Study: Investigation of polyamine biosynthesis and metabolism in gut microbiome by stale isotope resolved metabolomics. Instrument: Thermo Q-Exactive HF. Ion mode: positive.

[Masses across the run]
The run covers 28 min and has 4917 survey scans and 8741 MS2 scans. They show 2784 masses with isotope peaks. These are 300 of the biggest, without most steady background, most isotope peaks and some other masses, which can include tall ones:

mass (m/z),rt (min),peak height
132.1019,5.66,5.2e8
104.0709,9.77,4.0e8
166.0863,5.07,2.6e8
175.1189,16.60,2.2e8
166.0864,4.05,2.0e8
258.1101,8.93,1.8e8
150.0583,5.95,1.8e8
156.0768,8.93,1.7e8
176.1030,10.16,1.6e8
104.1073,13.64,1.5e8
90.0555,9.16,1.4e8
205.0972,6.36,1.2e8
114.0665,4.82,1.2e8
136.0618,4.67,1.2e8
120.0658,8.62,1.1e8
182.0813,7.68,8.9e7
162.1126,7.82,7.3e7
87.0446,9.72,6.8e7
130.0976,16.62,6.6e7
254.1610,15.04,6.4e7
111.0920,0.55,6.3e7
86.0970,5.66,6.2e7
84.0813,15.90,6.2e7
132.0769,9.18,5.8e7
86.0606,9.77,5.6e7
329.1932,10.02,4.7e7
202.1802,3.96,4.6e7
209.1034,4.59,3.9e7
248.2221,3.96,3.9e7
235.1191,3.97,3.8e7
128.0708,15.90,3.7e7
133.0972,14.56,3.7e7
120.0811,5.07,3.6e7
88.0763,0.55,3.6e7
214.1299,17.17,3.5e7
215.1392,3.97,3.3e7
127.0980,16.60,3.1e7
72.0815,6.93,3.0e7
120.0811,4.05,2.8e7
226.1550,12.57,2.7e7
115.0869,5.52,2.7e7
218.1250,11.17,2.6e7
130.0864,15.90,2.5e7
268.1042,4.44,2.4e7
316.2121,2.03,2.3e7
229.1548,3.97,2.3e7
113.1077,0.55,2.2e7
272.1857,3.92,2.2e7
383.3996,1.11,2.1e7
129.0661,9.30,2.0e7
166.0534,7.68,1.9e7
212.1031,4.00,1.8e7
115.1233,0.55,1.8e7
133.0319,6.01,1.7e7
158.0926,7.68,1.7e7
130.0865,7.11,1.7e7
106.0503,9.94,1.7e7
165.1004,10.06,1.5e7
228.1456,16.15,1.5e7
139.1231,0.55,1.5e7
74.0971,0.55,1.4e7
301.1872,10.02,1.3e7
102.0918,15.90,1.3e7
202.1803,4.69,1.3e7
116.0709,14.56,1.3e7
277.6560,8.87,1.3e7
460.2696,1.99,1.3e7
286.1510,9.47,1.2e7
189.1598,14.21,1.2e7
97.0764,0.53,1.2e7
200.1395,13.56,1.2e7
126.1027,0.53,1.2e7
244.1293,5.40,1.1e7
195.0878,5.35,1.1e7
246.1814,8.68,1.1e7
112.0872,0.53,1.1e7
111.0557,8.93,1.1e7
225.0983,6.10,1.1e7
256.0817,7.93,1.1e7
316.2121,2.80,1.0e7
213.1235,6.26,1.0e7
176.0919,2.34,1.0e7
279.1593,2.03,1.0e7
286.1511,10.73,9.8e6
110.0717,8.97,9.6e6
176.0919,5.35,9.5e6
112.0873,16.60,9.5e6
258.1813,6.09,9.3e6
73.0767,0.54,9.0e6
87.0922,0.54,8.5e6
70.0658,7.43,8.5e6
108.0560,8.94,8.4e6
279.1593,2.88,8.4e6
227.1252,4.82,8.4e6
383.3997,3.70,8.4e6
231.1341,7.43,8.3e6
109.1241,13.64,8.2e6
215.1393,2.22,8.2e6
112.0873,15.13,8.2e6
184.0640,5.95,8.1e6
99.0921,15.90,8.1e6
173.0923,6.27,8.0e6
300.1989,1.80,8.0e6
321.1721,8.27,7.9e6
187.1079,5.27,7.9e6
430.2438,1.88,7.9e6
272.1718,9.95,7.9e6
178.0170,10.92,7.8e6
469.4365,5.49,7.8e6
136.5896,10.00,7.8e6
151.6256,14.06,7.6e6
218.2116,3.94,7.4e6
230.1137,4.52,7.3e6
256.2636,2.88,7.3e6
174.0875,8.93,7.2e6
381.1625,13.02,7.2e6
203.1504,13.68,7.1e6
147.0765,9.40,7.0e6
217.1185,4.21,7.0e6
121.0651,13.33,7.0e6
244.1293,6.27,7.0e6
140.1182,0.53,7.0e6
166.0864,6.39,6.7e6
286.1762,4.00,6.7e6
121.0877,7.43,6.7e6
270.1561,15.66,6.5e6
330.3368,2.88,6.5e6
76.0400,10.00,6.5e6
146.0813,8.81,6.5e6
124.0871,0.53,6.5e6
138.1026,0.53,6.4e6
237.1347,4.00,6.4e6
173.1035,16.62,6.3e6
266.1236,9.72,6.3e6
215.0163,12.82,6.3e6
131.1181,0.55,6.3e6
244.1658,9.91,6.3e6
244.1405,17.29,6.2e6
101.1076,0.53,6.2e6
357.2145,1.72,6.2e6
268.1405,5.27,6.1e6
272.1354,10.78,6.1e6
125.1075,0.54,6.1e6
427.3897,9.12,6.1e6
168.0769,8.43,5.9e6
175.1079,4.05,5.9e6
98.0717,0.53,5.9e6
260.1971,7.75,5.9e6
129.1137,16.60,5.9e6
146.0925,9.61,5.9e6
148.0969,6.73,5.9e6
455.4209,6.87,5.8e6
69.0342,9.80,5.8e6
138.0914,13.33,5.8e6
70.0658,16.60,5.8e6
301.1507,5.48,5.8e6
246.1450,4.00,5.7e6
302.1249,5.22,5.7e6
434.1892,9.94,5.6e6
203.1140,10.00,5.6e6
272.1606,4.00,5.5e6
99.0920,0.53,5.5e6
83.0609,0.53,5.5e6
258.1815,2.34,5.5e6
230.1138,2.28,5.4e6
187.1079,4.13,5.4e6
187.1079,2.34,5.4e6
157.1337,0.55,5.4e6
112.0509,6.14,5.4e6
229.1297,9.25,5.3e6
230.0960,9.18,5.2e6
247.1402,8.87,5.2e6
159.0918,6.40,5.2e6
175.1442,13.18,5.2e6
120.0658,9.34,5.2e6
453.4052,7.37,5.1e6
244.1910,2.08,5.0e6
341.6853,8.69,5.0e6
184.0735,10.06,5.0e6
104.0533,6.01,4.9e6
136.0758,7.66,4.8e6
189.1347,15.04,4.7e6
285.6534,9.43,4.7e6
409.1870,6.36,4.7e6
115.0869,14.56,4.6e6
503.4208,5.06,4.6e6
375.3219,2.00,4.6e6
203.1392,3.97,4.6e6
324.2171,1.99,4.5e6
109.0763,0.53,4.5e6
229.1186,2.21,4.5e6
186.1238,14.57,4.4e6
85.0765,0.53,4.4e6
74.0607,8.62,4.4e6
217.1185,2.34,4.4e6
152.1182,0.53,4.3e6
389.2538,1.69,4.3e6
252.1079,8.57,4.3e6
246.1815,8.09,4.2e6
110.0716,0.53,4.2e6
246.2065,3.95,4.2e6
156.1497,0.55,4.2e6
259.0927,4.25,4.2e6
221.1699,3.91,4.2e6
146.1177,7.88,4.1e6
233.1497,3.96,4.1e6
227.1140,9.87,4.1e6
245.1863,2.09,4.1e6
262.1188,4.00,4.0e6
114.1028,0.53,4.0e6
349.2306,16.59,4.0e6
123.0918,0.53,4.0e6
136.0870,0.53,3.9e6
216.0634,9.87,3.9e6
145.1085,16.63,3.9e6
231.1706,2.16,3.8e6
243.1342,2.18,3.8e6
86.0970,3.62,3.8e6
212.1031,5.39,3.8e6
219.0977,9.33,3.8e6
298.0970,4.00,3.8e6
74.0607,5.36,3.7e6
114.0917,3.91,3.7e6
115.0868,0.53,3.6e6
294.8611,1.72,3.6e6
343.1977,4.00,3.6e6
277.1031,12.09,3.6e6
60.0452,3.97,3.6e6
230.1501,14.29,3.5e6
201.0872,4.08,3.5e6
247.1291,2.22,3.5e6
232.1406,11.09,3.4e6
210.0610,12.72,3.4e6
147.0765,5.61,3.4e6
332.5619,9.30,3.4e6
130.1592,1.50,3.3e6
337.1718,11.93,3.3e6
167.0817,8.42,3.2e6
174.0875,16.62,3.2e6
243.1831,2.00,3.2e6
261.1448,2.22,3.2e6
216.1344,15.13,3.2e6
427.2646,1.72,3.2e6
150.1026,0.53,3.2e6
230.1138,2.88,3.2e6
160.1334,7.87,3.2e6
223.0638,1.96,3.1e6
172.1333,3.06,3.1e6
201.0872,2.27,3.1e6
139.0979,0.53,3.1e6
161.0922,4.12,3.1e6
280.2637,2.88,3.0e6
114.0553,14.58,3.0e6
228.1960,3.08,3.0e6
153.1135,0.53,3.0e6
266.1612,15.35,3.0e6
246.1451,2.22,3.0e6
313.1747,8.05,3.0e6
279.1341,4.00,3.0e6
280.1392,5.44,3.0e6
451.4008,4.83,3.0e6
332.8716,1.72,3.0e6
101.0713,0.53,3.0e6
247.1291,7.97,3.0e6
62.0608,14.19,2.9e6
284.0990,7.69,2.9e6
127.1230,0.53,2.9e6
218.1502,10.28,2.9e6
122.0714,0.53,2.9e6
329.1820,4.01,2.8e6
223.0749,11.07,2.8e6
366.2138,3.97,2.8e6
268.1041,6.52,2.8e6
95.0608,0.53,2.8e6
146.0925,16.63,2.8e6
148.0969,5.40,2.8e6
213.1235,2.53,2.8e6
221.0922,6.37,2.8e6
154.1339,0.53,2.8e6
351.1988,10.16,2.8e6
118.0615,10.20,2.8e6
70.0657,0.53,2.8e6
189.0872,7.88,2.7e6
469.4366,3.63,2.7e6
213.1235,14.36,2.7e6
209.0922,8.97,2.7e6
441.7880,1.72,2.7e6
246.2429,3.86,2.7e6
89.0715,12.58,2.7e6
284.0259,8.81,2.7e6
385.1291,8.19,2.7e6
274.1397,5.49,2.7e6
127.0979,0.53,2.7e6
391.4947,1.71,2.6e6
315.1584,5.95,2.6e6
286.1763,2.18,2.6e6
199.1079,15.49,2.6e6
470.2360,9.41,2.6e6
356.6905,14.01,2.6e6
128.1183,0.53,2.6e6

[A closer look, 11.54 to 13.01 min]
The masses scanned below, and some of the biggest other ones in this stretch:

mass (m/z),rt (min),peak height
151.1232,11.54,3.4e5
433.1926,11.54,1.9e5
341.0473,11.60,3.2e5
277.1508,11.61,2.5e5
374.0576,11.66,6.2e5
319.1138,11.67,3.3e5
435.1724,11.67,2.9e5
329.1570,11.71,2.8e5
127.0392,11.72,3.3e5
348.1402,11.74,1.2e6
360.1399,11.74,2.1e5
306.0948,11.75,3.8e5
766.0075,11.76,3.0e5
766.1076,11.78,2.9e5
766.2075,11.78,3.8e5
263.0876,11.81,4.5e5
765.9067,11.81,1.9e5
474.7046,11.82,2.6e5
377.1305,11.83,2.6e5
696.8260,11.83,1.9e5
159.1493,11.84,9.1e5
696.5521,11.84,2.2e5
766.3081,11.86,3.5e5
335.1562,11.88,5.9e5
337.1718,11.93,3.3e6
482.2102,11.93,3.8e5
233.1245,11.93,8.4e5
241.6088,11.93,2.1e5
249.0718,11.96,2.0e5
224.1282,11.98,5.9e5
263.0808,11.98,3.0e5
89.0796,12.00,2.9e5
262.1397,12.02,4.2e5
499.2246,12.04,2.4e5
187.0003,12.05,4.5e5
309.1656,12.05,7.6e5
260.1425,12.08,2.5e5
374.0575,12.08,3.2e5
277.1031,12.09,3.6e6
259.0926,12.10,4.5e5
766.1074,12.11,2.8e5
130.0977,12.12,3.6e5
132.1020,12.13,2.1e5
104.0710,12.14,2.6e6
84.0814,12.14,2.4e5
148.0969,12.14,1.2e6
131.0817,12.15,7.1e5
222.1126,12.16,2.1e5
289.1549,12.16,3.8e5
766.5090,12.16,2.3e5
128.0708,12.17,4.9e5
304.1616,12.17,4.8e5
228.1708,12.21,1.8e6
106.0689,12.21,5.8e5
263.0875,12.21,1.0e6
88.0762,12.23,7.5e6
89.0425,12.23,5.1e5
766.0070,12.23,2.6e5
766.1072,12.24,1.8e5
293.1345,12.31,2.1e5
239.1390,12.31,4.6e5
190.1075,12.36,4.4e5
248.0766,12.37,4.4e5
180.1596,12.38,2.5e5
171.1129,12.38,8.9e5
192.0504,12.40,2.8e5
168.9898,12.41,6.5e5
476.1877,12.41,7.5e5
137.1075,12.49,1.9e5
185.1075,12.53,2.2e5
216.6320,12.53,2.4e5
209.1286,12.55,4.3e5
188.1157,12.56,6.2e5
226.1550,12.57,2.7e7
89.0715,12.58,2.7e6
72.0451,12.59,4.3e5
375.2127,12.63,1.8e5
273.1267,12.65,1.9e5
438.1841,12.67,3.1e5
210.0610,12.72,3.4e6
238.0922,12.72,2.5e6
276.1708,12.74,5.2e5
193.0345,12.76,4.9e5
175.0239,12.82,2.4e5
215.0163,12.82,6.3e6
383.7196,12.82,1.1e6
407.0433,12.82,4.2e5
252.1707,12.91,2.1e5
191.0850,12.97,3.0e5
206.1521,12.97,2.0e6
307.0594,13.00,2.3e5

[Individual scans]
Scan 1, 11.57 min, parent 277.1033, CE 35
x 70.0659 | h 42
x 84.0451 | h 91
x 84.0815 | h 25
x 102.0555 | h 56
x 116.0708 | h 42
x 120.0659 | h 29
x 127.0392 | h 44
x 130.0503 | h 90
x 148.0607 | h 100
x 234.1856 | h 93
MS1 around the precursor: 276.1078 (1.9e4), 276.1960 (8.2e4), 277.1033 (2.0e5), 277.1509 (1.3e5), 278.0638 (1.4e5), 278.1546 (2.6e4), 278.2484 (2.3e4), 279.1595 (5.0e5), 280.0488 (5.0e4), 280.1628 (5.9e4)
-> [M+H]+ of C10H16N2O7, probably .gamma.-Glutamyl-L-glutamic Acid, NC(CCC(=O)NC(CCC(=O)O)C(=O)O)C(=O)O. Class: Carboxylic acids and derivatives. A better scan would help confirm this.
Peaks: m/z 148.0607 C5H10NO4+ (piece *NC(CCC(=O)O)C(=O)O) | m/z 130.0503 C5H8NO3+ (piece *C(=O)CCC(N)C(=O)O) | m/z 127.0392 C6H7O3+ | m/z 120.0659 C4H10NO3+ | m/z 116.0708 C5H10NO2+ | m/z 102.0555 C4H8NO2+ (piece *CCC(N)C(=O)O) | m/z 84.0815 C5H10N+ | m/z 84.0451 C4H6NO+ | m/z 70.0659 C4H8N+
Chance of each structure for C10H16N2O7 [M+H]+: .gamma.-Glutamyl-L-glutamic Acid, NC(CCC(=O)NC(CCC(=O)O)C(=O)O)C(=O)O 0.71 | Glu-glu, NC(CCC(=O)O)C(=O)NC(CCC(=O)O)C(=O)O 0.03 | CC(O)C(NC(=O)CCC(NC=O)C(=O)O)C(=O)O (in silico) 0.03 | none of these 0.23

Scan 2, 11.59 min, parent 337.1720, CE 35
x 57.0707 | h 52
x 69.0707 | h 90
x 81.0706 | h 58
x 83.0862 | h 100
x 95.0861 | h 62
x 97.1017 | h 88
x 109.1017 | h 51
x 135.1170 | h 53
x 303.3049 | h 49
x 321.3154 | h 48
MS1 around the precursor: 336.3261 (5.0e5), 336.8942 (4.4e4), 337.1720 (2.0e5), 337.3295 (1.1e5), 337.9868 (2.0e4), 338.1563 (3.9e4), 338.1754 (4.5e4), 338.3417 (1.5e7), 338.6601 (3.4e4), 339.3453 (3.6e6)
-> Likely formula C12H24N4O7 ([M+H]+, ion C12H25N4O7+). A better scan would help confirm this.
Peaks: m/z 135.1170 C10H15+ | m/z 109.1017 C8H13+ | m/z 97.1017 C7H13+ | m/z 95.0861 C7H11+ | m/z 83.0862 C6H11+ | m/z 81.0706 C6H9+ | m/z 69.0707 C5H9+ | m/z 57.0707 C4H9+

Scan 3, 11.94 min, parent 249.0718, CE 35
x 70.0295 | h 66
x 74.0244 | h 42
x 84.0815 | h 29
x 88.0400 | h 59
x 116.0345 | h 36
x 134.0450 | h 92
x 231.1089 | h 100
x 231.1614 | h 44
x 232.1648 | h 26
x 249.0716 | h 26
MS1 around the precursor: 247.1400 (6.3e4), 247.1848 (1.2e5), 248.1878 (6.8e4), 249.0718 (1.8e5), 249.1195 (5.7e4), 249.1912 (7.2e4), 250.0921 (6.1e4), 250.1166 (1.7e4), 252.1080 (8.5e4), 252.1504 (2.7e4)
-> Composition C8H13N2O7+; not identified further.
Peaks: m/z 249.0716 C8H13N2O7+ precursor | m/z 134.0450 C4H8NO4+ | m/z 116.0345 C4H6NO3+ | m/z 88.0400 C3H6NO2+ | m/z 84.0815 C5H10N+ | m/z 74.0244 C2H4NO2+ | m/z 70.0295 C3H4NO+

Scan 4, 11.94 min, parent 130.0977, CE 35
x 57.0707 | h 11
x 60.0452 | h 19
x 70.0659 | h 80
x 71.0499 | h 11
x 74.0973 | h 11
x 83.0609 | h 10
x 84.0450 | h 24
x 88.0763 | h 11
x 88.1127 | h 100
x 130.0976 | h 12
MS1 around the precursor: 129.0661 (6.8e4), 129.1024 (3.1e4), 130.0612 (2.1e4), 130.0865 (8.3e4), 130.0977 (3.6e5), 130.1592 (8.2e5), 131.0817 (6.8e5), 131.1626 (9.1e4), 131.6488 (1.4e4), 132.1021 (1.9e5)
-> Ion formula probably C5H12N3O+. May be an in-source fragment. The spectrum may be mixed.
Peaks: m/z 130.0976 C5H12N3O+ precursor | m/z 88.0763 C4H10NO+ (loss of CH2N2) | m/z 84.0450 C4H6NO+ (loss of CH6N2) | m/z 83.0609 C4H7N2+ (loss of CH5NO) | m/z 74.0973 C4H12N+ (loss of CN2O) | m/z 71.0499 C4H7O+ (loss of CH5N3) | m/z 70.0659 C4H8N+ (loss of CH4N2O) | m/z 60.0452 C2H6NO+ (loss of C3H6N2) | m/z 57.0707 C4H9+ (loss of CH3N3O)

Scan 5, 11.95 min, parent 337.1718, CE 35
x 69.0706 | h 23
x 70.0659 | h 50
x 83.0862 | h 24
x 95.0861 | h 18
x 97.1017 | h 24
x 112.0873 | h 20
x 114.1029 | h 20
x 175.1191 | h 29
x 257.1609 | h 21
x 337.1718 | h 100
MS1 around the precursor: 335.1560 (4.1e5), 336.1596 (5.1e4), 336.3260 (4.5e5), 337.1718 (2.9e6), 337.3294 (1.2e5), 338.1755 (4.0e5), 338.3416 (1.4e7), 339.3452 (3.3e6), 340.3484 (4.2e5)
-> Likely formula C12H24N4O7 ([M+H]+, ion C12H25N4O7+).
Peaks: m/z 337.1718 C12H25N4O7+ precursor | m/z 257.1609 C11H21N4O3+ (loss of CH4O4) | m/z 175.1191 C6H15N4O2+ | m/z 114.1029 C5H12N3+ | m/z 112.0873 C5H10N3+ | m/z 97.1017 C7H13+ | m/z 95.0861 C7H11+ | m/z 83.0862 C6H11+ | m/z 70.0659 C4H8N+ | m/z 69.0706 C5H9+

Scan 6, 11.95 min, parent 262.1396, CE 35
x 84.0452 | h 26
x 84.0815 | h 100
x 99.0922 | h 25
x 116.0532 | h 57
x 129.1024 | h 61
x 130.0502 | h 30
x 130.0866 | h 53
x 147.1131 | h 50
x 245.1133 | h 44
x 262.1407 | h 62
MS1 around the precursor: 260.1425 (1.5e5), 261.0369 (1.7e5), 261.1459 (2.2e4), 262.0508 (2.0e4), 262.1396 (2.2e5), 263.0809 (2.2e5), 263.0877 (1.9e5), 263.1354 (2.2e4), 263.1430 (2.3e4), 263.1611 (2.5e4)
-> Likely Alpha-Aspartyl-lysine, NCCCCC(NC(=O)C(N)CC(=O)O)C(=O)O or a close isomer (C10H19N3O5, [M+H]+).
Peaks: m/z 262.1407 C10H20N3O5+ precursor | m/z 245.1133 C10H17N2O5+ (loss of NH3) | m/z 147.1131 C6H15N2O2+ | m/z 130.0866 C6H12NO2+ | m/z 130.0502 C5H8NO3+ | m/z 129.1024 C6H13N2O+ | m/z 99.0922 C5H11N2+ | m/z 84.0815 C5H10N+ | m/z 84.0452 C4H6NO+

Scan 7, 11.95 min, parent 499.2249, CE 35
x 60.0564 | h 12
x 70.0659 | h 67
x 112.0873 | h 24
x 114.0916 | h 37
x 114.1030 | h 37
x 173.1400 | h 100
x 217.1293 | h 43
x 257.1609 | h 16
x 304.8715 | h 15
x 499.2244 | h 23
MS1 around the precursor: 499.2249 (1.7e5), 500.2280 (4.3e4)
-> Likely formula C18H34N4O12 ([M+H]+, ion C18H35N4O12+).
Peaks: m/z 499.2244 C18H35N4O12+ precursor | m/z 257.1609 C11H21N4O3+ | m/z 173.1400 C7H17N4O+ | m/z 114.1030 C5H12N3+ | m/z 114.0916 C6H12NO+ | m/z 112.0873 C5H10N3+ | m/z 70.0659 C4H8N+

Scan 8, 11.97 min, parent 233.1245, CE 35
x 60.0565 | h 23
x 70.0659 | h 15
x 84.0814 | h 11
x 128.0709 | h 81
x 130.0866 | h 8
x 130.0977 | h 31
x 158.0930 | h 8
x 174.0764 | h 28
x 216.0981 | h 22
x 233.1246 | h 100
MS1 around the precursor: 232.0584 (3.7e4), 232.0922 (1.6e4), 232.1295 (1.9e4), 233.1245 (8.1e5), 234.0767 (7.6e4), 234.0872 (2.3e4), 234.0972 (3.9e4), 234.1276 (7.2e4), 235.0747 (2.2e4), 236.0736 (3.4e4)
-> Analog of Octopine (CC(NC(CCCN=C(N)N)C(=O)O)C(=O)O); mass difference -14.0157, -CH2. (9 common, 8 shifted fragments) That gives C8H16N4O4 ([M+H]+). Probably one CH2 fewer (demethylated form or lower homolog); the site is not known. The link is tentative.
Peaks: m/z 233.1246 C8H17N4O4+ precursor | m/z 216.0981 C8H14N3O4+ (loss of NH3) | m/z 174.0764 C7H12NO4+ (loss of CH5N3) | m/z 158.0930 C6H12N3O2+ (loss of C2H5NO2) | m/z 130.0977 C5H12N3O+ | m/z 130.0866 C6H12NO2+ | m/z 128.0709 C6H10NO2+ | m/z 84.0814 C5H10N+ | m/z 70.0659 C4H8N+

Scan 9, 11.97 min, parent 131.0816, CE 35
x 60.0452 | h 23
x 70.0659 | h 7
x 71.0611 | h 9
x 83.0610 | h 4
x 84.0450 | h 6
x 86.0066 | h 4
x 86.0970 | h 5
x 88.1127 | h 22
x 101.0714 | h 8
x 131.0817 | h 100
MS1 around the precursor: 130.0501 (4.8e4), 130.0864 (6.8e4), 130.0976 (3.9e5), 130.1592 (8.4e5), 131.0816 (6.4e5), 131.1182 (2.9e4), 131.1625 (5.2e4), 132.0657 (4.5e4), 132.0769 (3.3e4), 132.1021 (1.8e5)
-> Composition C5H11N2O2+; not identified further.
Peaks: m/z 131.0817 C5H11N2O2+ precursor | m/z 101.0714 C4H9N2O+ (loss of CH2O) | m/z 84.0450 C4H6NO+ (loss of CH5NO) | m/z 83.0610 C4H7N2+ (loss of CH4O2) | m/z 71.0611 C3H7N2+ (loss of C2H4O2) | m/z 70.0659 C4H8N+ (loss of CH3NO2) | m/z 60.0452 C2H6NO+ (loss of C3H5NO)

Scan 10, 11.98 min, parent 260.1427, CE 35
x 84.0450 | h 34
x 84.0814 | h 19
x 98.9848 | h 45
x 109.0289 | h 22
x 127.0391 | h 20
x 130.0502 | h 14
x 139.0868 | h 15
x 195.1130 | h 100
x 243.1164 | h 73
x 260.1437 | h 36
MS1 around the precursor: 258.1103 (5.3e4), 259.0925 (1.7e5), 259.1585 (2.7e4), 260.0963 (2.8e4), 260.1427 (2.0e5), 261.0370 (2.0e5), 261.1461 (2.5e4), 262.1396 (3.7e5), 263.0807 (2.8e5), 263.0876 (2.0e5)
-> Ion formula probably C11H22N3O2S+.
Peaks: m/z 260.1437 C11H22N3O2S+ precursor | m/z 243.1164 C11H19N2O2S+ (loss of NH3) | m/z 195.1130 C10H15N2O2+ | m/z 139.0868 C7H11N2O+ | m/z 127.0391 C4H5N3O2+• | m/z 109.0289 C6H5O2+ | m/z 84.0814 C5H10N+ | m/z 84.0450 C4H6NO+

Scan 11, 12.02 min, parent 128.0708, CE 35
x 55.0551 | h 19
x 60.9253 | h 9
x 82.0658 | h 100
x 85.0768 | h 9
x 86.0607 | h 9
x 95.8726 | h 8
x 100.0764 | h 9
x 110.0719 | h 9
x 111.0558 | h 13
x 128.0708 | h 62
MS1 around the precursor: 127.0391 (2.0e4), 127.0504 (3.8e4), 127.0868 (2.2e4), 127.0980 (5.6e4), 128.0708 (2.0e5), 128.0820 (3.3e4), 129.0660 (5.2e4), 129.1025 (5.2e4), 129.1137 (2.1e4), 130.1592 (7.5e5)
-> Composition C6H10NO2+; not identified further. May be an in-source fragment.
Peaks: m/z 128.0708 C6H10NO2+ precursor | m/z 100.0764 C5H10NO+ (loss of CO) | m/z 86.0607 C4H8NO+ (loss of C2H2O) | m/z 82.0658 C5H8N+ (loss of CH2O2) | m/z 55.0551 C4H7+ (loss of C2H3NO2)

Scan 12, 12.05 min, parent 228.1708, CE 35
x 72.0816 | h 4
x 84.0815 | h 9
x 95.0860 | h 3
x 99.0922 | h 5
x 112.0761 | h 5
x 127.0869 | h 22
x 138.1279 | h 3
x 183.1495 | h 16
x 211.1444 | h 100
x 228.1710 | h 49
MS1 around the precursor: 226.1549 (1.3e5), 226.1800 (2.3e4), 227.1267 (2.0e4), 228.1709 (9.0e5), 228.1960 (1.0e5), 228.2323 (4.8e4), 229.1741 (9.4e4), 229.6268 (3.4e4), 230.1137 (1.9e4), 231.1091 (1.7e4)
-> Likely formula C11H21N3O2 ([M+H]+, ion C11H22N3O2+).
Peaks: m/z 228.1710 C11H22N3O2+ precursor | m/z 211.1444 C11H19N2O2+ (loss of NH3) | m/z 183.1495 C10H19N2O+ (loss of CH3NO) | m/z 127.0869 C6H11N2O+ | m/z 112.0761 C6H10NO+ | m/z 99.0922 C5H11N2+ | m/z 84.0815 C5H10N+ | m/z 72.0816 C4H10N+
Chance of each structure for C11H21N3O2 [M+H]+: 3-(4-aminobutyl)-6-propan-2-ylpiperazine-2,5-dione, CC(C)C1NC(=O)C(CCCCN)NC1=O (in silico) 0.18 | none of these 0.82

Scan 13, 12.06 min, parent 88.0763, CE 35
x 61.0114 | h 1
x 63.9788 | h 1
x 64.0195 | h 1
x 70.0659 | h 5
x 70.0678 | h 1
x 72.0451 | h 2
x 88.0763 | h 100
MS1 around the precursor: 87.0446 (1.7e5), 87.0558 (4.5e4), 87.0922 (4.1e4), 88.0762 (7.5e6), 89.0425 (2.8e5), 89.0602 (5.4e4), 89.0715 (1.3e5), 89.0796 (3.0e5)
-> Composition C4H10NO+; not identified further.
Peaks: m/z 88.0763 C4H10NO+ precursor | m/z 72.0451 C3H6NO+ (loss of CH4) | m/z 70.0659 C4H8N+ (loss of H2O)
Chance of each structure for C4H9NO [M+H]+: 2-(1-Aziridinyl)ethanol, OCCN1CC1 0.13 | butanal oxime, CCCC=NO 0.04 | 2-(methylamino)prop-2-en-1-ol, C=C(CO)NC 0.04 | none of these 0.79

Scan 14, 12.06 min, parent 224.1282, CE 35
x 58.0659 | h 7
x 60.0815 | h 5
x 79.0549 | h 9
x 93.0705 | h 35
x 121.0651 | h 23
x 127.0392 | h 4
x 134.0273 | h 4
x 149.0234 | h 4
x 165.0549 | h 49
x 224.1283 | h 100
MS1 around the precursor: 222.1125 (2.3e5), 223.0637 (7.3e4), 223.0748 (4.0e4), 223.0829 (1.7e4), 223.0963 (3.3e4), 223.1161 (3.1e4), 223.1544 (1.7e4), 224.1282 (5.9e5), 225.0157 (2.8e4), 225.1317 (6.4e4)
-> Composition C12H18NO3+; not identified further.
Peaks: m/z 224.1283 C12H18NO3+ precursor | m/z 165.0549 C9H9O3+ (loss of C3H9N) | m/z 127.0392 C6H7O3+ (loss of C6H11N) | m/z 121.0651 C8H9O+ | m/z 93.0705 C7H9+ | m/z 79.0549 C6H7+ | m/z 60.0815 C3H10N+ | m/z 58.0659 C3H8N+
Chance of each structure for C12H18NO3 [M]+: tyrosine betaine, C[N+](C)(C)C(Cc1ccc(O)cc1)C(=O)O 0.10 | C[N+](C)(C)CC(OC(=O)O)c1ccccc1 (in silico) 0.05 | none of these 0.85

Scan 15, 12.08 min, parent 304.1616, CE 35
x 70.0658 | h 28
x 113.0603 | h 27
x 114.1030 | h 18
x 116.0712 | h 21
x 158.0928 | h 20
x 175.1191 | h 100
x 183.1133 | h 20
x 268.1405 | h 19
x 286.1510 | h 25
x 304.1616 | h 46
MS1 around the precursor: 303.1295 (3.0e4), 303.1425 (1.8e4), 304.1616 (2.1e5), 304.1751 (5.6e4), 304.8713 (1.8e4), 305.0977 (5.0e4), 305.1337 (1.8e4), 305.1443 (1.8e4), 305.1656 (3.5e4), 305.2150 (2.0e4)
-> Likely formula C11H21N5O5 ([M+H]+, ion C11H22N5O5+). Class: Carboxylic acids and derivatives.
Peaks: m/z 304.1616 C11H22N5O5+ precursor | m/z 268.1405 C11H18N5O3+ (loss of 2 H2O) | m/z 183.1133 C9H15N2O2+ | m/z 175.1191 C6H15N4O2+ | m/z 158.0928 C6H12N3O2+ | m/z 116.0712 C5H10NO2+ | m/z 114.1030 C5H12N3+ | m/z 113.0603 C6H9O2+ | m/z 70.0658 C4H8N+
Chance of each structure for C11H21N5O5 [M+H]+: gamma-Glutamylarginine, N=C(N)NCCCC(NC(=O)CCC(N)C(=O)O)C(=O)O 0.45 | none of these 0.55

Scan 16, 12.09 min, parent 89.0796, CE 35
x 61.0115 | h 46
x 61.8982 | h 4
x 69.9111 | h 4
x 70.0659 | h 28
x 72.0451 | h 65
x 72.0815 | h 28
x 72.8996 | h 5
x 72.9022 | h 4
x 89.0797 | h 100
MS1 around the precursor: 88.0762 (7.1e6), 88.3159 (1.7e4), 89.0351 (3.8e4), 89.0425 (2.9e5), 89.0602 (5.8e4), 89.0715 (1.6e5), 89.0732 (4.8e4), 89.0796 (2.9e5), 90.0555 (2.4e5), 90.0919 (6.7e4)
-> Unassigned. The spectrum may be mixed.

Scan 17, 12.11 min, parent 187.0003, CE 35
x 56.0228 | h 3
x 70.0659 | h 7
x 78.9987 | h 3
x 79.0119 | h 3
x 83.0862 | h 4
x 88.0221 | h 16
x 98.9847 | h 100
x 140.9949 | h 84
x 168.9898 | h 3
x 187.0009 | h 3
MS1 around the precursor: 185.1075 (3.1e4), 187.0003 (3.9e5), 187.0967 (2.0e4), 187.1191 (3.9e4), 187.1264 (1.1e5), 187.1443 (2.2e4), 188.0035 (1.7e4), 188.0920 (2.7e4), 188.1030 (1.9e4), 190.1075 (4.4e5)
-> [M+H]+ of C3H7O7P, probably 3-phosphoglyceric acid, O=C(O)C(O)COP(=O)(O)O. Class: Organooxygen compounds.
Peaks: m/z 187.0009 C3H8O7P+ precursor | m/z 140.9949 C2H6O5P+ (loss of CH2O2) | m/z 98.9847 H4O4P+ (loss of C3H4O3)
Chance of each structure for C3H7O7P [M+H]+: 3-phosphoglyceric acid, O=C(O)C(O)COP(=O)(O)O 0.72 | 2-phosphoglyceric acid, O=C(O)C(CO)OP(=O)(O)O 0.07 | none of these 0.21

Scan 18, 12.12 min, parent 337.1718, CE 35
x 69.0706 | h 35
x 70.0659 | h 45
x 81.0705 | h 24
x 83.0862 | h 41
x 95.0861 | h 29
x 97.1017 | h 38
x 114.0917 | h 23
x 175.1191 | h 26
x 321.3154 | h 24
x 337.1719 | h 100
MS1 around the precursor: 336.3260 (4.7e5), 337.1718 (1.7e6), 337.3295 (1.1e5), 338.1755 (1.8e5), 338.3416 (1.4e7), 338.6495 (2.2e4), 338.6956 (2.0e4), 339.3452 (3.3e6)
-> Likely formula C12H24N4O7 ([M+H]+, ion C12H25N4O7+).
Peaks: m/z 337.1719 C12H25N4O7+ precursor | m/z 175.1191 C6H15N4O2+ | m/z 114.0917 C6H12NO+ | m/z 97.1017 C7H13+ | m/z 95.0861 C7H11+ | m/z 83.0862 C6H11+ | m/z 81.0705 C6H9+ | m/z 70.0659 C4H8N+ | m/z 69.0706 C5H9+

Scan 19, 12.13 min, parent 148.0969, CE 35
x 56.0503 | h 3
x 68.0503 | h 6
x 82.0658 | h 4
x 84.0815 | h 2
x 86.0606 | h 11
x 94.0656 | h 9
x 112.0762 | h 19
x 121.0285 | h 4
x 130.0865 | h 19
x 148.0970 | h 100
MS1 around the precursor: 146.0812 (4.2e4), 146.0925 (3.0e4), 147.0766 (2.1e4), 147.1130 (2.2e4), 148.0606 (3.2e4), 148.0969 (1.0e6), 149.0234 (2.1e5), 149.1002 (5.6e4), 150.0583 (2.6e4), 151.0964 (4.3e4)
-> Composition C6H14NO3+; not identified further. Class: Piperidines.
Peaks: m/z 148.0970 C6H14NO3+ precursor | m/z 130.0865 C6H12NO2+ (loss of H2O) | m/z 112.0762 C6H10NO+ (loss of 2 H2O) | m/z 94.0656 C6H8N+ (loss of 3 H2O) | m/z 86.0606 C4H8NO+ (loss of C2H6O2) | m/z 84.0815 C5H10N+ (loss of CH2O2 + H2O) | m/z 82.0658 C5H8N+ | m/z 68.0503 C4H6N+ | m/z 56.0503 C3H6N+ (loss of C3H8O3)

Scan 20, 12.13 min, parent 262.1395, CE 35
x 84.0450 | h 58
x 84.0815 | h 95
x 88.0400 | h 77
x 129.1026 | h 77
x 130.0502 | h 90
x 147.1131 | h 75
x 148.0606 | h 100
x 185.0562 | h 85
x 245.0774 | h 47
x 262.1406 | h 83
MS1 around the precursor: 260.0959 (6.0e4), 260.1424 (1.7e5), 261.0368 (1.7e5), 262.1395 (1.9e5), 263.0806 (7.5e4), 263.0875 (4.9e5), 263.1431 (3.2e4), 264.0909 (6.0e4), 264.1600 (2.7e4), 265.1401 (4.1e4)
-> Likely Alpha-Aspartyl-lysine, NCCCCC(NC(=O)C(N)CC(=O)O)C(=O)O or a close isomer (C10H19N3O5, [M+H]+). Class: Carboxylic acids and derivatives.
Peaks: m/z 262.1406 C10H20N3O5+ precursor | m/z 185.0562 C7H9N2O4+ | m/z 148.0606 C5H10NO4+ | m/z 147.1131 C6H15N2O2+ | m/z 130.0502 C5H8NO3+ | m/z 129.1026 C6H13N2O+ | m/z 88.0400 C3H6NO2+ | m/z 84.0815 C5H10N+ | m/z 84.0450 C4H6NO+

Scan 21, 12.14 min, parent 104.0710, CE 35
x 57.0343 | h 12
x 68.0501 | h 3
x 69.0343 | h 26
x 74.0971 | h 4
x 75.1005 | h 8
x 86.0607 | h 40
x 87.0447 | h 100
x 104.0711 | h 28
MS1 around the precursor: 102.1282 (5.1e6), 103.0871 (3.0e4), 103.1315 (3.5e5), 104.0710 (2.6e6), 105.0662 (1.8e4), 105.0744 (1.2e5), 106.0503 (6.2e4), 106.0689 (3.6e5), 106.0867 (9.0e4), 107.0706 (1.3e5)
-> Likely formula C4H9NO2 ([M+H]+, ion C4H10NO2+).
Peaks: m/z 104.0711 C4H10NO2+ precursor | m/z 87.0447 C4H7O2+ (loss of NH3) | m/z 86.0607 C4H8NO+ (loss of H2O) | m/z 69.0343 C4H5O+ (loss of H2O + NH3) | m/z 57.0343 C3H5O+ (loss of CH5NO)
Chance of each structure for C4H9NO2 [M+H]+: gamma-Aminobutyric acid, NCCCC(=O)O 0.41 | none of these 0.59

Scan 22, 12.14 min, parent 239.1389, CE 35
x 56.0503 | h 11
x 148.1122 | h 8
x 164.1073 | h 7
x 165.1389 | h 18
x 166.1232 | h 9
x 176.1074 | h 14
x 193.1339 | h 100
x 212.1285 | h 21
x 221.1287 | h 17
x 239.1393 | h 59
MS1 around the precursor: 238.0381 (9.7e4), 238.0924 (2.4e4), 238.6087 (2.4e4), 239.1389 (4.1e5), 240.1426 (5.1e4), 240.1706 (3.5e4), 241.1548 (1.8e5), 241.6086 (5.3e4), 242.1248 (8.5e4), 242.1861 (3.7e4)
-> Composition C12H19N2O3+; not identified further. Class: Carboxylic acids and derivatives.
Peaks: m/z 239.1393 C12H19N2O3+ precursor | m/z 221.1287 C12H17N2O2+ (loss of H2O) | m/z 212.1285 C11H18NO3+ (loss of HCN) | m/z 193.1339 C11H17N2O+ (loss of CH2O2) | m/z 176.1074 C11H14NO+ (loss of CH5NO2) | m/z 166.1232 C10H16NO+ (loss of C2H3NO2) | m/z 165.1389 C10H17N2+ (loss of C2H2O3) | m/z 164.1073 C10H14NO+ (loss of C2H5NO2) | m/z 148.1122 C10H14N+ (loss of C2H5NO3) | m/z 56.0503 C3H6N+

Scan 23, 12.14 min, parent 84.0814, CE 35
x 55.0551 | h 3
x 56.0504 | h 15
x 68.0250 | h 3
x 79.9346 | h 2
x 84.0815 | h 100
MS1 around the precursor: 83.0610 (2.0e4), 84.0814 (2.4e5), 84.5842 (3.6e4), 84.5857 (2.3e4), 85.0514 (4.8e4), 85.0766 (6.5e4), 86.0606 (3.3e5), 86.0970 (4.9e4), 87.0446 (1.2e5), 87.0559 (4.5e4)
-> Composition C5H10N+; not identified further.
Peaks: m/z 84.0815 C5H10N+ precursor | m/z 56.0504 C3H6N+ (loss of C2H4) | m/z 55.0551 C4H7+ (loss of CH3N)
Chance of each structure for C5H9N [M+H]+: Pentanenitrile, CCCCC#N 0.13 | 2-Methylbutyronitrile, CCC(C)C#N 0.06 | 1,2,3,6-Tetrahydropyridine, C1=CCNCC1 0.05 | 2-methyl-1-azabicyclo[1.1.1]pentane, CC1C2CN1C2 0.05 | none of these 0.71

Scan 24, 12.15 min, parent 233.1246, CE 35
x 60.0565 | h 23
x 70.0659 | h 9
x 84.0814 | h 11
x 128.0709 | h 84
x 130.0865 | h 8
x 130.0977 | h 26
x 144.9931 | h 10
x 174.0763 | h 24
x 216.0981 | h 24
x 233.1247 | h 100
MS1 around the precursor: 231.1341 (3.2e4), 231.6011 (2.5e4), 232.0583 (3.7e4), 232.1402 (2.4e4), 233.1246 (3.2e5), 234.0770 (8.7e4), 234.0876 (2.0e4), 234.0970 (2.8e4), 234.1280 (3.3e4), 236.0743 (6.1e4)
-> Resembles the [M+H]+ spectrum of Arginine (N=C(N)NCCCC(N)C(=O)O, m/z 175.1190); the precursor differs by +C2H2O2. 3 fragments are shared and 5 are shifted. Likely C8H16N4O4, observed as [M+H]+. The scaffold is a hypothesis.
Peaks: m/z 233.1247 C8H17N4O4+ precursor | m/z 216.0981 C8H14N3O4+ (loss of NH3) | m/z 174.0763 C7H12NO4+ (loss of CH5N3) | m/z 130.0977 C5H12N3O+ | m/z 130.0865 C6H12NO2+ | m/z 128.0709 C6H10NO2+ | m/z 70.0659 C4H8N+

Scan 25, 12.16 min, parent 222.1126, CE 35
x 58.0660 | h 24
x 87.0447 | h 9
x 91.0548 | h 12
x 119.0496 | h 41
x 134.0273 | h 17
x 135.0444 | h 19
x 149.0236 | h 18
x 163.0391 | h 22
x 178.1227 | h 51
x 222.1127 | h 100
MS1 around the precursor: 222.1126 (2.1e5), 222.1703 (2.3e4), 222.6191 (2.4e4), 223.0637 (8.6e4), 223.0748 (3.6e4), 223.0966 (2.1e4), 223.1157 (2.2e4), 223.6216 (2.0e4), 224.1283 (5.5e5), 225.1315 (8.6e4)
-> Composition C12H16NO3+; not identified further.
Peaks: m/z 222.1127 C12H16NO3+ precursor | m/z 178.1227 C11H16NO+ (loss of CO2) | m/z 163.0391 C9H7O3+ (loss of C3H9N) | m/z 149.0236 C8H5O3+ (loss of C4H11N) | m/z 135.0444 C8H7O2+ (loss of C4H9NO) | m/z 119.0496 C8H7O+ | m/z 91.0548 C7H7+ | m/z 87.0447 C4H7O2+ | m/z 58.0660 C3H8N+
Chance of each structure for C12H16NO3 [M]+: C[N+](C)(C)CC(=O)c1ccc(C(=O)O)cc1 (in silico) 0.09 | C[N+](C)(C)C(C(=O)O)C(=O)c1ccccc1 (in silico) 0.07 | none of these 0.84

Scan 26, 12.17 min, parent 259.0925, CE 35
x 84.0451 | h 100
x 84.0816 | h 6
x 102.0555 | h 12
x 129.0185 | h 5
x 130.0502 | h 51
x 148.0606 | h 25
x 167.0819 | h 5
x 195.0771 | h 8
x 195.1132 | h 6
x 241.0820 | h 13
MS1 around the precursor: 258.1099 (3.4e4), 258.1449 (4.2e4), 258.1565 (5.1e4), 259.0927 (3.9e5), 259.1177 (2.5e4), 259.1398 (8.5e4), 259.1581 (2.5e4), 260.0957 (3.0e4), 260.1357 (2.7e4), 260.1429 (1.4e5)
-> Composition C10H15N2O6+; not identified further. Class: Carboxylic acids and derivatives.
Peaks: m/z 241.0820 C10H13N2O5+ (loss of H2O) | m/z 195.0771 C9H11N2O3+ (loss of CH2O2 + H2O) | m/z 167.0819 C8H11N2O2+ (loss of C2H4O4) | m/z 148.0606 C5H10NO4+ | m/z 130.0502 C5H8NO3+ | m/z 129.0185 C5H5O4+ | m/z 102.0555 C4H8NO2+ | m/z 84.0816 C5H10N+ | m/z 84.0451 C4H6NO+

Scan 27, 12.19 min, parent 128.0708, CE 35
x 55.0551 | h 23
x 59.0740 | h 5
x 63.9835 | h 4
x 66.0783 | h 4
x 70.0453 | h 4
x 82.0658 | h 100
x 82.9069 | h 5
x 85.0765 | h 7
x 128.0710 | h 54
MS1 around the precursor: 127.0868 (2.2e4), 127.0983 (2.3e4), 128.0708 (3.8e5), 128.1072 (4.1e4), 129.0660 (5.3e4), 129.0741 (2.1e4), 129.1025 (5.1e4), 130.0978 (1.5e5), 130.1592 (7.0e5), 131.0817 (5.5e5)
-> Likely formula C6H9NO2 ([M+H]+, ion C6H10NO2+).
Peaks: m/z 128.0710 C6H10NO2+ precursor | m/z 82.0658 C5H8N+ (loss of CH2O2) | m/z 55.0551 C4H7+ (loss of C2H3NO2)
Chance of each structure for C6H9NO2 [M+H]+: 2,3,4,5-tetrahydropyridine-2-carboxylic acid, O=C(O)C1CCCC=N1 0.19 | 4-Methylene-proline, C=C1CNC(C(=O)O)C1 0.11 | none of these 0.70

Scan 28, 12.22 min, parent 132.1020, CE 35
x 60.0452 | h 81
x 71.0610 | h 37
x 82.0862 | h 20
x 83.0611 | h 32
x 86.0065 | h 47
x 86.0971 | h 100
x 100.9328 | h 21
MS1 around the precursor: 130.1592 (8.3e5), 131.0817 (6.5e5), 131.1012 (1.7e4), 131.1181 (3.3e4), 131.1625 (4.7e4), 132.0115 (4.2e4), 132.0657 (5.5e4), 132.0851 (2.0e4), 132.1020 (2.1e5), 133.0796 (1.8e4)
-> Likely formula C6H13NO2 ([M+H]+, ion C6H14NO2+). Class: Carboxylic acids and derivatives. A better scan would help confirm this.
Peaks: m/z 86.0971 C5H12N+ (loss of CH2O2) | m/z 60.0452 C2H6NO+ (loss of C4H8O)
Chance of each structure for C6H13NO2 [M+H]+: Isoleucine, CCC(C)C(N)C(=O)O 0.04 | 2-(propylamino)propanoic acid, CCCNC(C)C(=O)O 0.03 | Leucine, CC(C)CC(N)C(=O)O 0.03 | none of these 0.90

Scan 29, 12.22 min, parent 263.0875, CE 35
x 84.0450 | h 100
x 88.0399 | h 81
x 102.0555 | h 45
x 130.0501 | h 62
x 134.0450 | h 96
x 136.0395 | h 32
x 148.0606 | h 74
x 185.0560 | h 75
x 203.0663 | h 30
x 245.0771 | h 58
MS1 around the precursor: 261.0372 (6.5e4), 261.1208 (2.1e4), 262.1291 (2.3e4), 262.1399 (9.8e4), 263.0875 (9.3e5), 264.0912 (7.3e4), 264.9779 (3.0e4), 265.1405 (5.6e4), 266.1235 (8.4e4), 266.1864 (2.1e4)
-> Likely formula C9H14N2O7 ([M+H]+, ion C9H15N2O7+).
Peaks: m/z 245.0771 C9H13N2O6+ (loss of H2O) | m/z 203.0663 C7H11N2O5+ (loss of C2H4O2) | m/z 185.0560 C7H9N2O4+ (loss of C2H6O3) | m/z 148.0606 C5H10NO4+ | m/z 136.0395 C7H6NO2+ | m/z 134.0450 C4H8NO4+ | m/z 130.0501 C5H8NO3+ | m/z 102.0555 C4H8NO2+ | m/z 88.0399 C3H6NO2+ | m/z 84.0450 C4H6NO+
Chance of each structure for C9H14N2O7 [M+H]+: Asp-Glu, NC(CC(=O)O)C(=O)NC(CCC(=O)O)C(=O)O 0.24 | NC(CCC(=O)O)C(=O)NC(CC(=O)O)C(=O)O 0.16 | Glutamylaspartate, NC(CCC(=O)NC(CC(=O)O)C(=O)O)C(=O)O 0.10 | none of these 0.50

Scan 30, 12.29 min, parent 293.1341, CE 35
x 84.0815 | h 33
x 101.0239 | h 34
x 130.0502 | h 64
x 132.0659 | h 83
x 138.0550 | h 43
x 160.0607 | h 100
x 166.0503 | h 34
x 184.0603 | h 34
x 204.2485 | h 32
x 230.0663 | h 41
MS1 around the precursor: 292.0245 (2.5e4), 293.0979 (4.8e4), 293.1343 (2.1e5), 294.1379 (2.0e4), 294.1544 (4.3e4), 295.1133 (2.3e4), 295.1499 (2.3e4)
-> Ion formula probably C11H21N2O7+.
Peaks: m/z 230.0663 C9H12NO6+ | m/z 184.0603 C8H10NO4+ | m/z 166.0503 C8H8NO3+ | m/z 160.0607 C6H10NO4+ | m/z 138.0550 C7H8NO2+ | m/z 132.0659 C5H10NO3+ | m/z 130.0502 C5H8NO3+ | m/z 101.0239 C4H5O3+ | m/z 84.0815 C5H10N+

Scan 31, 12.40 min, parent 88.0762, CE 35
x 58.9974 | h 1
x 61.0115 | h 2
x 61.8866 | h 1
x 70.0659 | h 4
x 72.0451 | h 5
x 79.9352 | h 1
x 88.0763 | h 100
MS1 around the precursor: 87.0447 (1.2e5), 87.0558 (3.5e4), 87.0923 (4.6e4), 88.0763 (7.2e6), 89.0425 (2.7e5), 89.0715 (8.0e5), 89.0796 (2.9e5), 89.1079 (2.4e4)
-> Composition C4H10NO+; not identified further.
Peaks: m/z 88.0763 C4H10NO+ precursor | m/z 72.0451 C3H6NO+ (loss of CH4) | m/z 70.0659 C4H8N+ (loss of H2O)
Chance of each structure for C4H9NO [M+H]+: Dimethylacetamide, CC(=O)N(C)C 0.13 | Butyramide, CCCC(N)=O 0.09 | Isobutyramide, CC(C)C(N)=O 0.08 | 2-amino-2-methylcyclopropan-1-ol, CC1(N)CC1O 0.06 | 4-iminobutan-2-ol, CC(O)CC=N 0.05 | none of these 0.59

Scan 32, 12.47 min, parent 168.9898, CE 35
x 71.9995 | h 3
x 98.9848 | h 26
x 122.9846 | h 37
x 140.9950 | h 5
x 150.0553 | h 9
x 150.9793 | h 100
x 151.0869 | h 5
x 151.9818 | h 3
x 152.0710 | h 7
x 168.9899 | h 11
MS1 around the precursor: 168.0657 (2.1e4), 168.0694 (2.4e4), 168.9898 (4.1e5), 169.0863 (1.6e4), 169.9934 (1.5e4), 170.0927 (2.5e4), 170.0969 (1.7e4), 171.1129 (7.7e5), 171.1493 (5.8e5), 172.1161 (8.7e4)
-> Likely formula C3H5O6P ([M+H]+, ion C3H6O6P+).
Peaks: m/z 168.9899 C3H6O6P+ precursor | m/z 150.9793 C3H4O5P+ (loss of H2O) | m/z 140.9950 C2H6O5P+ (loss of CO) | m/z 122.9846 C2H4O4P+ (loss of CH2O2) | m/z 98.9848 H4O4P+ (loss of C3H2O2)

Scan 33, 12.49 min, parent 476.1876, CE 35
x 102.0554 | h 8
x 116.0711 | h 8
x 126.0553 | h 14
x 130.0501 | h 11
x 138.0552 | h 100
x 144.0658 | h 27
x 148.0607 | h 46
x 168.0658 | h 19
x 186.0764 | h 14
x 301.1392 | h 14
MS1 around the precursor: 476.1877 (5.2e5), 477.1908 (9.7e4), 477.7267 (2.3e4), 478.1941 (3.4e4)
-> Level 3: C19H29N3O11 | [M+H]+ | (anNAM)-Ae or isomer | CC(=O)NC1C2OCC(O2)C(O)C1OC(C)C(=O)NC(C)C(=O)NC(CCC(=O)O)C(=O)O.
Peaks: m/z 186.0764 C8H12NO4+ | m/z 168.0658 C8H10NO3+ | m/z 148.0607 C5H10NO4+ | m/z 144.0658 C6H10NO3+ | m/z 138.0552 C7H8NO2+ | m/z 130.0501 C5H8NO3+ | m/z 126.0553 C6H8NO2+ | m/z 116.0711 C5H10NO2+ | m/z 102.0554 C4H8NO2+

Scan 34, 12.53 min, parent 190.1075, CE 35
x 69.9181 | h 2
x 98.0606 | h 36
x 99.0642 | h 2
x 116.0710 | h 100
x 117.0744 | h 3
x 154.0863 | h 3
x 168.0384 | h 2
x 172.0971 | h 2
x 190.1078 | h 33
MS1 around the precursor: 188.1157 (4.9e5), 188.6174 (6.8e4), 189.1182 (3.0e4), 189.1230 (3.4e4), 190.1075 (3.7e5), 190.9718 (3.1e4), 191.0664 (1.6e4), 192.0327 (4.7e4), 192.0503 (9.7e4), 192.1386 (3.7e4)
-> Composition C8H16NO4+; not identified further. Class: Carboxylic acids and derivatives.
Peaks: m/z 190.1078 C8H16NO4+ precursor | m/z 116.0710 C5H10NO2+ (loss of C3H6O2) | m/z 98.0606 C5H8NO+ (loss of C3H8O3)

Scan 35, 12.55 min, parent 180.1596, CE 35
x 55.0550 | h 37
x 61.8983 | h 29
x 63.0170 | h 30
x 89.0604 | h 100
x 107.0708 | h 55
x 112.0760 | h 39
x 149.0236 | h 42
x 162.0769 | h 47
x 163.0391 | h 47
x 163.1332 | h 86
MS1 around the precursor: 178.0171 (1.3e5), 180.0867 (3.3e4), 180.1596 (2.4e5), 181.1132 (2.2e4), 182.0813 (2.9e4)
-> Composition C8H22NO3+; not identified further.
Peaks: m/z 163.1332 C8H19O3+ (loss of NH3) | m/z 107.0708 C4H11O3+ (loss of C4H11N) | m/z 89.0604 C4H9O2+ | m/z 55.0550 C4H7+

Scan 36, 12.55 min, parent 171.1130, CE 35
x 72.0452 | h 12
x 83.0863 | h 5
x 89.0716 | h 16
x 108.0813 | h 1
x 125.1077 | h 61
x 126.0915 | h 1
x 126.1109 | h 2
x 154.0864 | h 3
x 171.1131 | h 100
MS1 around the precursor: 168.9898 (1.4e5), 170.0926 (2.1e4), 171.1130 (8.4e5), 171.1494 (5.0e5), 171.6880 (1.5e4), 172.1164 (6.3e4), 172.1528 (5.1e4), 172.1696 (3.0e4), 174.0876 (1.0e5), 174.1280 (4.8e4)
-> Composition C8H15N2O2+; not identified further. Class: Carboxylic acids and derivatives.
Peaks: m/z 171.1131 C8H15N2O2+ precursor | m/z 154.0864 C8H12NO2+ (loss of NH3) | m/z 125.1077 C7H13N2+ (loss of CH2O2) | m/z 89.0716 C3H9N2O+ (loss of C5H6O) | m/z 83.0863 C6H11+ (loss of C2H4N2O2) | m/z 72.0452 C3H6NO+ (loss of C5H9NO)

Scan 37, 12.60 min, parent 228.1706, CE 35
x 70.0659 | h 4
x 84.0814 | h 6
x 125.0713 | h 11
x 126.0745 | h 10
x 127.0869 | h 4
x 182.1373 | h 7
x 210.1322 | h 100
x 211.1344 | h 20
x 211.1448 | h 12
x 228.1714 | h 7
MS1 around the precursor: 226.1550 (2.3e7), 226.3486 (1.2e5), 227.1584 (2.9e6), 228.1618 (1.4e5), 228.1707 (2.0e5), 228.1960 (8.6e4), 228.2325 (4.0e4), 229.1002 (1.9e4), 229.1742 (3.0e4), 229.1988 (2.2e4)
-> Ion formula probably C11H22N3O2+. This spectrum alone may not be enough to confirm it. Some main peaks are unassigned, so the spectrum may be mixed. The spectrum may be mixed.

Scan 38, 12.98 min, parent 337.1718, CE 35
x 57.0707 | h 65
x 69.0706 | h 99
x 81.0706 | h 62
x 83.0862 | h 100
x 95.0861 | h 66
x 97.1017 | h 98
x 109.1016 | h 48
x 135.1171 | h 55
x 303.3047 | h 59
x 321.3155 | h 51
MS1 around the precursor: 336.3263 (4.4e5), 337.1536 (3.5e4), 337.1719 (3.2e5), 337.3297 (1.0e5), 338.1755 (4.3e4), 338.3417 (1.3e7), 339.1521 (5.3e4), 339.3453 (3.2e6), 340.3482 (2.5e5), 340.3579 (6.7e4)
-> Ion formula probably C12H25N4O7+. This spectrum alone may not be enough to confirm it.
Peaks: m/z 135.1171 C10H15+ | m/z 109.1016 C8H13+ | m/z 97.1017 C7H13+ | m/z 95.0861 C7H11+ | m/z 83.0862 C6H11+ | m/z 81.0706 C6H9+ | m/z 69.0706 C5H9+ | m/z 57.0707 C4H9+

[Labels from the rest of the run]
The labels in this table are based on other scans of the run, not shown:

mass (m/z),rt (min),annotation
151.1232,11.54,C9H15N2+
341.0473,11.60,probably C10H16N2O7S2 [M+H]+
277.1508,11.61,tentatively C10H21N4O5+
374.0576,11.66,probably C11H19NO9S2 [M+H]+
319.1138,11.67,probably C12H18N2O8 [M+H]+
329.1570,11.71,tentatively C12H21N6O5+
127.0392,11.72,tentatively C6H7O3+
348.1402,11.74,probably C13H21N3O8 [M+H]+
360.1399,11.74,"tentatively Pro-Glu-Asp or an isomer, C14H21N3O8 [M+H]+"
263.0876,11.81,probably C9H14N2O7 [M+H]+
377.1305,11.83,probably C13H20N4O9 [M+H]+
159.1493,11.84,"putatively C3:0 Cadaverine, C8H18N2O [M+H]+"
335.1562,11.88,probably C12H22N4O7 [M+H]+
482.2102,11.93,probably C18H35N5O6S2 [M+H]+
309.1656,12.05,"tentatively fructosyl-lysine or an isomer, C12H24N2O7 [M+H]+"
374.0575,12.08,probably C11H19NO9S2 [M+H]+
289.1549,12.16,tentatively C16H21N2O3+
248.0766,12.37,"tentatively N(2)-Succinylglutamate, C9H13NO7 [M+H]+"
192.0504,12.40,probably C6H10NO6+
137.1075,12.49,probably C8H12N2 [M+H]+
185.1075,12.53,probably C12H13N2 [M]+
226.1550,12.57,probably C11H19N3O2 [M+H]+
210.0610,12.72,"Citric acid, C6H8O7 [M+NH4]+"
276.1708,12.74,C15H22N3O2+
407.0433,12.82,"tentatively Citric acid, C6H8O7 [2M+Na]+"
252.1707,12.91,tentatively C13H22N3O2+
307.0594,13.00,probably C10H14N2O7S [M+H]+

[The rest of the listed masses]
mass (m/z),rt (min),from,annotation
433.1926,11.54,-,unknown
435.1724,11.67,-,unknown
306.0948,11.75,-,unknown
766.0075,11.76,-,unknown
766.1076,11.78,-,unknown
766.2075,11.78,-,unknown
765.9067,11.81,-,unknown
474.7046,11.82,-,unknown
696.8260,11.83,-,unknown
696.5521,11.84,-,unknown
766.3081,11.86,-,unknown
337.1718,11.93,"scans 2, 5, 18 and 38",probably C12H24N4O7 [M+H]+
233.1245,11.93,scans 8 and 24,probably C8H16N4O4 [M+H]+
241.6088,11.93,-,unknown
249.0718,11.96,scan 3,C8H13N2O7+
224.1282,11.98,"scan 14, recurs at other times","C12H18NO3+ (perhaps background, or a peak's tail)"
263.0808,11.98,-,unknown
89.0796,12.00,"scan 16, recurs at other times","unknown (perhaps background, or a peak's tail)"
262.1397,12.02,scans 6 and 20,"likely Alpha-Aspartyl-lysine or an isomer, C10H19N3O5 [M+H]+"
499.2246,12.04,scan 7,probably C18H34N4O12 [M+H]+
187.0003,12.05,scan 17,"likely 3-phosphoglyceric acid, C3H7O7P [M+H]+"
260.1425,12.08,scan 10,tentatively C11H22N3O2S+
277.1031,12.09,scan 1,"likely .gamma.-Glutamyl-L-glutamic Acid, C10H16N2O7 [M+H]+"
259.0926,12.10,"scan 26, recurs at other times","C10H15N2O6+ (perhaps background, or a peak's tail)"
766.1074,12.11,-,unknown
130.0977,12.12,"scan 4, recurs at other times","tentatively C5H12N3O+ (the spectrum may be mixed) (perhaps background, or a peak's tail)"
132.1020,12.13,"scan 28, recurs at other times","probably C6H13NO2 [M+H]+ (perhaps background, or a peak's tail)"
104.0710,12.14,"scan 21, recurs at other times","probably C4H9NO2 [M+H]+ (perhaps background, or a peak's tail)"
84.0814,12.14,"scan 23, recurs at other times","C5H10N+ (perhaps background, or a peak's tail)"
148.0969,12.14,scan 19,C6H14NO3+
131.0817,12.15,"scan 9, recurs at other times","C5H11N2O2+ (perhaps background, or a peak's tail)"
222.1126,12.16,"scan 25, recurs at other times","C12H16NO3+ (perhaps background, or a peak's tail)"
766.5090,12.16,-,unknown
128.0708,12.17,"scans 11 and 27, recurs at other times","probably C6H9NO2 [M+H]+ (perhaps background, or a peak's tail)"
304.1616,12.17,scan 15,probably C11H21N5O5 [M+H]+
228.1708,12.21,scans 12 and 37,probably C11H21N3O2 [M+H]+
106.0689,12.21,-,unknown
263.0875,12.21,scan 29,probably C9H14N2O7 [M+H]+
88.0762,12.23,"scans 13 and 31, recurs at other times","C4H10NO+ (perhaps background, or a peak's tail)"
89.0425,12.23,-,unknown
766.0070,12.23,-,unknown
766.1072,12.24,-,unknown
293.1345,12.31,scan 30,tentatively C11H21N2O7+
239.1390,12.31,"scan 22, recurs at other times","C12H19N2O3+ (perhaps background, or a peak's tail)"
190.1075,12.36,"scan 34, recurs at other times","C8H16NO4+ (perhaps background, or a peak's tail)"
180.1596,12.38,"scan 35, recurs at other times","C8H22NO3+ (perhaps background, or a peak's tail)"
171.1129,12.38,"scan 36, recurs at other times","C8H15N2O2+ (perhaps background, or a peak's tail)"
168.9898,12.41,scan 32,probably C3H5O6P [M+H]+
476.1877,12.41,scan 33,"tentatively (anNAM)-Ae or an isomer, C19H29N3O11 [M+H]+"
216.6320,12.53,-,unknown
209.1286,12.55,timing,probably [M+H-NH3]+ of the molecule that gives 226.1550 (C11H19N3O2)
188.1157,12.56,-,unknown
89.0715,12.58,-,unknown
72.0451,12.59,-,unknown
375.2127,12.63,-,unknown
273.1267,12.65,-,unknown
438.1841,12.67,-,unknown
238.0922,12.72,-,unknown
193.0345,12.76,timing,probably [M+H]+ of the molecule that gives 210.0610 (Citric acid)
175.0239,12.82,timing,probably [M+H-H2O]+ of the molecule that gives 407.0433 (tentatively Citric acid)
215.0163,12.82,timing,probably [M+Na]+ of the molecule that gives 407.0433 (tentatively Citric acid)
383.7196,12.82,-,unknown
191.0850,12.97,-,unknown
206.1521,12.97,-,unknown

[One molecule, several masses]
- At 12.57 min, 2 masses probably come from one molecule, C11H19N3O2: 226.1550 [M+H]+ and 209.1286 [M+H-NH3]+.
- At 12.72 min, 2 masses probably come from one molecule, Citric acid (C6H8O7): 210.0610 [M+NH4]+ and 193.0345 [M+H]+.
- At 12.82 min, 3 masses probably come from one molecule, tentatively Citric acid (C6H8O7): 407.0433 [2M+Na]+, 215.0163 [M+Na]+ and 175.0239 [M+H-H2O]+.